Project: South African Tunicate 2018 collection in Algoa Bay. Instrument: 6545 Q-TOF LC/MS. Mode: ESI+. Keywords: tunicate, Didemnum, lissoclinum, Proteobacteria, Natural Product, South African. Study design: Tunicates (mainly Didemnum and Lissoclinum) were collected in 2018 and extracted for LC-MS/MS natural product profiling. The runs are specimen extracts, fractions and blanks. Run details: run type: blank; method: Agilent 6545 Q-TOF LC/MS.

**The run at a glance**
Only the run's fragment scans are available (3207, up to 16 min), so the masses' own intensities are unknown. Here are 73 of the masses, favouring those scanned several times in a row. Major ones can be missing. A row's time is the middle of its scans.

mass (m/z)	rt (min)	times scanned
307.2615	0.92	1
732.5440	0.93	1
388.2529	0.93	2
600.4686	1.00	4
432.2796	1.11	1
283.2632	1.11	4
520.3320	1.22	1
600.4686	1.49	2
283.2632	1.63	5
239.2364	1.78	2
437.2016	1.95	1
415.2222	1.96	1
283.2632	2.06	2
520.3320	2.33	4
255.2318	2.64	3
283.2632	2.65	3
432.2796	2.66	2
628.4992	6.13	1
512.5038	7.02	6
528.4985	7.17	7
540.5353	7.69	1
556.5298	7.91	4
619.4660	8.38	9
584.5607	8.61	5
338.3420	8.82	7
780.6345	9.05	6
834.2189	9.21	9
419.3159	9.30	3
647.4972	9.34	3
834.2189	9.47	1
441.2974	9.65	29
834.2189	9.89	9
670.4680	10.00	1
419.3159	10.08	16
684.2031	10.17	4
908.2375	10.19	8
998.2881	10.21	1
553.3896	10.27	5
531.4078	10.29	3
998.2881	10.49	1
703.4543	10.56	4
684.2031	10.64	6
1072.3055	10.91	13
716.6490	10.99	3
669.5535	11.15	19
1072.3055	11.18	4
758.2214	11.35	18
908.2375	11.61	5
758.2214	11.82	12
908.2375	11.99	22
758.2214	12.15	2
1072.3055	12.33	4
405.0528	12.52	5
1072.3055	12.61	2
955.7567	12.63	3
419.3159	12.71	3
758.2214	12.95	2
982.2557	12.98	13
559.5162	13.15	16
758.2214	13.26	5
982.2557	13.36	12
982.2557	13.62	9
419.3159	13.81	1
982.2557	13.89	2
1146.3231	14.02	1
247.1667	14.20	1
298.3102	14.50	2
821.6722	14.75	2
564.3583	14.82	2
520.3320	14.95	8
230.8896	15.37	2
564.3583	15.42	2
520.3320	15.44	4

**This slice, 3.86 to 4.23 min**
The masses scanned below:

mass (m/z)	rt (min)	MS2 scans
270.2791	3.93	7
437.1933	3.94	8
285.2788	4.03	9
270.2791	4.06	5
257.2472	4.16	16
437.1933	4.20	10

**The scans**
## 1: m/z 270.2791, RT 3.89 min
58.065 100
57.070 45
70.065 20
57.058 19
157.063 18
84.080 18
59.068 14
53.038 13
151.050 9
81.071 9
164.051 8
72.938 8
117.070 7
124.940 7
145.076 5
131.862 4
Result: Composition C17H36NO+; not identified further.
Peak formulas, by exact mass:
53.038 = C4H5+
57.070 = C4H9+
58.065 = C3H8N+
70.065 = C4H8N+
84.080 = C5H10N+ (C12H26O lost)

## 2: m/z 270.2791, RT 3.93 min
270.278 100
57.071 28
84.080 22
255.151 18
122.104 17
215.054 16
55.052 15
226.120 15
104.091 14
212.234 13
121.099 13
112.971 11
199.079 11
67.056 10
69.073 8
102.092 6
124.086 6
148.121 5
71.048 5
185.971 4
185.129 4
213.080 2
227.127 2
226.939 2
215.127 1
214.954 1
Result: Likely formula C17H35NO ([M+H]+, ion C17H36NO+).

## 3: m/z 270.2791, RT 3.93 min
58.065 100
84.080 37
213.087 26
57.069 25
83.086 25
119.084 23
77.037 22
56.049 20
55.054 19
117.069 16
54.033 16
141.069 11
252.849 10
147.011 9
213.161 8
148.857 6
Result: Composition C17H36NO+; not identified further.
Peak formulas, by exact mass:
54.033 = C3H4N+
55.054 = C4H7+
56.049 = C3H6N+
58.065 = C3H8N+
83.086 = C6H11+ (C11H25NO lost)
84.080 = C5H10N+ (C12H26O lost)

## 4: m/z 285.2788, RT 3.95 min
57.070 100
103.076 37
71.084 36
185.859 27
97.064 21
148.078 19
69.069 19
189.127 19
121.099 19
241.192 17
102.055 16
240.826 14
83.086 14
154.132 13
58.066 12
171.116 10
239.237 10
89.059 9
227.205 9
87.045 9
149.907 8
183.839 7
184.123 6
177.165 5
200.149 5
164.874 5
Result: Likely formula C18H36O2 ([M+H]+, ion C18H37O2+).

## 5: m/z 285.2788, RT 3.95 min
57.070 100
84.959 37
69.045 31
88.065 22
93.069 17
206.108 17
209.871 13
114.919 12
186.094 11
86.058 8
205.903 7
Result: Tentatively ethyl hexadecanoate, CCCCCCCCCCCCCCCC(=O)OCC or a related isomer (C18H36O2, [M+H]+). Some main peaks are unassigned, so the spectrum may be mixed.

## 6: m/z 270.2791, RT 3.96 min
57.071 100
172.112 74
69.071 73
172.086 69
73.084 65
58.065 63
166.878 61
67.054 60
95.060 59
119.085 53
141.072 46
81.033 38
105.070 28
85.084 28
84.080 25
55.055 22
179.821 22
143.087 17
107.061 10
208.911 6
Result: Composition C17H36NO+; not identified further. This scan alone may not settle the call.

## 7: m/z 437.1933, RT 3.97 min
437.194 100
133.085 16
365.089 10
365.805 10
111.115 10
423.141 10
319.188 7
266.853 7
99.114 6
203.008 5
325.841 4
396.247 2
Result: Best ion formula, uncertain: C24H30NaO6+. This scan alone may not settle the call.

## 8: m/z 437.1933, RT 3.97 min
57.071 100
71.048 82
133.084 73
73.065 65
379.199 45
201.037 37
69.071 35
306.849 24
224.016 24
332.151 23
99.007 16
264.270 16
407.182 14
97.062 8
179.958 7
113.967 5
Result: Best ion formula, uncertain: C24H30NaO6+. This scan alone may not settle the call.

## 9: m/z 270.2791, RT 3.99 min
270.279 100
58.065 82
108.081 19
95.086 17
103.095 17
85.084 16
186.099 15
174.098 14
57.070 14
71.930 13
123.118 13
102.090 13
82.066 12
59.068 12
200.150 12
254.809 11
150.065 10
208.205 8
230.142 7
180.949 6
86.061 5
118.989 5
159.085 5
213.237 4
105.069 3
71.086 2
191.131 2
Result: Likely formula C17H35NO ([M+H]+, ion C17H36NO+).

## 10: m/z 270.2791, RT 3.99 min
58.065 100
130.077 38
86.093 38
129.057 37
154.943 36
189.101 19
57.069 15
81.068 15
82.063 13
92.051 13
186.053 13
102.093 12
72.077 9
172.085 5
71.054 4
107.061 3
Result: Best ion formula, uncertain: C17H36NO+.

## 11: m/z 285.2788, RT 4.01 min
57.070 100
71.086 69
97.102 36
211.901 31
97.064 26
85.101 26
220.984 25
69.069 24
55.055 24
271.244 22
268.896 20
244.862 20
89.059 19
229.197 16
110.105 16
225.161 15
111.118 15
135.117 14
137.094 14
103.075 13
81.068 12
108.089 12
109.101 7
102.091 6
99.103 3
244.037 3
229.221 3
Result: Likely formula C18H36O2 ([M+H]+, ion C18H37O2+). Likely class: Fatty Acyls.
Peak formulas, by exact mass:
55.055 = C4H7+
57.070 = C4H9+
69.069 = C5H9+
71.086 = C5H11+
85.101 = C6H13+
97.102 = C7H13+ (C11H24O2 lost)
103.075 = C5H11O2+ (C13H26 lost)
109.101 = C8H13+
135.117 = C10H15+

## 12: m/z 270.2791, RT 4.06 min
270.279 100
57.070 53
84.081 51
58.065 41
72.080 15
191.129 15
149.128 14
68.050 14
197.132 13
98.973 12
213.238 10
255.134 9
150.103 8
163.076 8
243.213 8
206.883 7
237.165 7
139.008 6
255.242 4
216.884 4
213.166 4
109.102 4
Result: Composition C17H36NO+; not identified further.
Peak formulas, by exact mass:
57.070 = C4H9+
58.065 = C3H8N+
68.050 = C4H6N+
72.080 = C4H10N+ (C13H26O lost)
84.081 = C5H10N+ (C12H26O lost)
109.102 = C8H13+
270.279 = C17H36NO+ precursor

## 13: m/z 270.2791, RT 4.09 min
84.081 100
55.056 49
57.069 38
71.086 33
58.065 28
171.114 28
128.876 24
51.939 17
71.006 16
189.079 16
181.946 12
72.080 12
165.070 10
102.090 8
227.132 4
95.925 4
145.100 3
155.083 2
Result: Likely formula C17H35NO ([M+H]+, ion C17H36NO+).
Peak formulas, by exact mass:
57.069 = C4H9+
58.065 = C3H8N+
71.086 = C5H11+ (C12H25NO lost)
72.080 = C4H10N+ (C13H26O lost)
84.081 = C5H10N+ (C12H26O lost)

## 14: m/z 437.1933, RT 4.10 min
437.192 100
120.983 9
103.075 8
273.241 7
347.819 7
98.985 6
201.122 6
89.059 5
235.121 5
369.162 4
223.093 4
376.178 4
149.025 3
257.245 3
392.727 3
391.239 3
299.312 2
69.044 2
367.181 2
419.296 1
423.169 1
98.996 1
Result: Best ion formula, uncertain: C24H30NaO6+. This scan alone may not settle the call.

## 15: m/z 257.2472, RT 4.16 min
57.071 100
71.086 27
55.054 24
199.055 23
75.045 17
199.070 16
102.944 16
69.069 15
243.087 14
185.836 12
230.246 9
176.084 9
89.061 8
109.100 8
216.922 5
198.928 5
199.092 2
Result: Likely formula C16H32O2 ([M+H]+, ion C16H33O2+). Likely class: Fatty Acyls.
Peak formulas, by exact mass:
55.054 = C4H7+
57.071 = C4H9+
71.086 = C5H11+ (C11H22O2 lost)

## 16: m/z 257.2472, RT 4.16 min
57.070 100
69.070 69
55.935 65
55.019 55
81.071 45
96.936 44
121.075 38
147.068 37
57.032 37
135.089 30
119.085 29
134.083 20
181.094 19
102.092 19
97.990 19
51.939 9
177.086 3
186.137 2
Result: Likely formula C16H32O2 ([M+H]+, ion C16H33O2+).

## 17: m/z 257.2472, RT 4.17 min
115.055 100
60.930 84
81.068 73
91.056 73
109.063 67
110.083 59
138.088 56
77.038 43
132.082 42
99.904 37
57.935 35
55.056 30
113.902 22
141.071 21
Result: Composition C16H33O2+; not identified further. This scan alone may not settle the call. Some main peaks are unassigned, so the spectrum may be mixed.

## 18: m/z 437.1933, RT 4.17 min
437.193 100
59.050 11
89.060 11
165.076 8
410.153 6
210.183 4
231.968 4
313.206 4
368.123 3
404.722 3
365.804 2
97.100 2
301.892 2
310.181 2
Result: Best ion formula, uncertain: C24H30NaO6+. This scan alone may not settle the call.
Peak formulas, by exact mass:
59.050 = C3H7O+
165.076 = C6H13O5+
368.123 = C19H21NaO6+•
437.193 = C24H30NaO6+ precursor
Chance of each structure for C24H30O6 [M+Na]+:
Eplerenone, COC(=O)C1CC2=CC(=O)CCC2(C)C23OC2CC2(C)C(CCC24CCC(=O)O4)C13: 28%
something else: 72%

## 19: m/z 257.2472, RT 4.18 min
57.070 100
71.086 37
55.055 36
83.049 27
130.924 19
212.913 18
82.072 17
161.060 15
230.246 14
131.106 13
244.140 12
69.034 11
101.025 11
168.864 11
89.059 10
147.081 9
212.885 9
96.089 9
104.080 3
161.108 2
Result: Likely formula C16H32O2 ([M+H]+, ion C16H33O2+).
Peak formulas, by exact mass:
55.055 = C4H7+
57.070 = C4H9+
69.034 = C4H5O+
71.086 = C5H11+ (C11H22O2 lost)
83.049 = C5H7O+
131.106 = C7H15O2+ (C9H18 lost)
Chance of each structure:
Butyl laurate, CCCCCCCCCCCC(=O)OCCCC as [M+H]+: 17%
1-[2-(2-butoxyethoxy)ethoxy]octane, CCCCCCCCOCCOCCOCCCC as [M+H-H2O]+: 8%
Methyl pentadecanoate, CCCCCCCCCCCCCCC(=O)OC as [M+H]+: 7%
Ethyl myristate, CCCCCCCCCCCCCC(=O)OCC as [M+H]+: 6%
Dodecyl isobutyrate, CCCCCCCCCCCCOC(=O)C(C)C as [M+H]+: 6%
something else: 56%

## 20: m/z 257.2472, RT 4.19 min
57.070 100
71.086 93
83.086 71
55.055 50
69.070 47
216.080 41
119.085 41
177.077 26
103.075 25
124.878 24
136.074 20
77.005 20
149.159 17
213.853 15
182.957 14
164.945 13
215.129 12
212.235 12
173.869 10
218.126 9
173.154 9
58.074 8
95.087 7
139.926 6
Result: Likely formula C16H32O2 ([M+H]+, ion C16H33O2+). Likely class: Fatty Acyls.
Peak formulas, by exact mass:
55.055 = C4H7+
57.070 = C4H9+
69.070 = C5H9+ (C11H24O2 lost)
71.086 = C5H11+ (C11H22O2 lost)
83.086 = C6H11+ (C10H22O2 lost)
103.075 = C5H11O2+ (C11H22 lost)
173.154 = C10H21O2+ (C6H12 lost)

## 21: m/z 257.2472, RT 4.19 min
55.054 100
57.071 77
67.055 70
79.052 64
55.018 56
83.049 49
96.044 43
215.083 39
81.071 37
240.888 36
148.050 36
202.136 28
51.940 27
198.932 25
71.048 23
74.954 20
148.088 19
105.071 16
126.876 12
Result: Likely formula C16H32O2 ([M+H]+, ion C16H33O2+).

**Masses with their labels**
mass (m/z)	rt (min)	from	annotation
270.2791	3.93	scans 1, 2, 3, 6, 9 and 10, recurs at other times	probably C17H35NO [M+H]+ (perhaps background, or a peak's tail)
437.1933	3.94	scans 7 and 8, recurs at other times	tentatively C24H30NaO6+ (perhaps background, or a peak's tail)
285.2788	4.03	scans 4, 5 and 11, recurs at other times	tentatively ethyl hexadecanoate or an isomer, C18H36O2 [M+H]+ (the spectrum may be mixed) (perhaps background, or a peak's tail)
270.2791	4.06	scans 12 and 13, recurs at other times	probably C17H35NO [M+H]+ (perhaps background, or a peak's tail)
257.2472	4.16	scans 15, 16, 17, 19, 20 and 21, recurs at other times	probably C16H32O2 [M+H]+ (perhaps background, or a peak's tail)
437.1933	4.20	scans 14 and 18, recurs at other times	tentatively C24H30NaO6+ (perhaps background, or a peak's tail)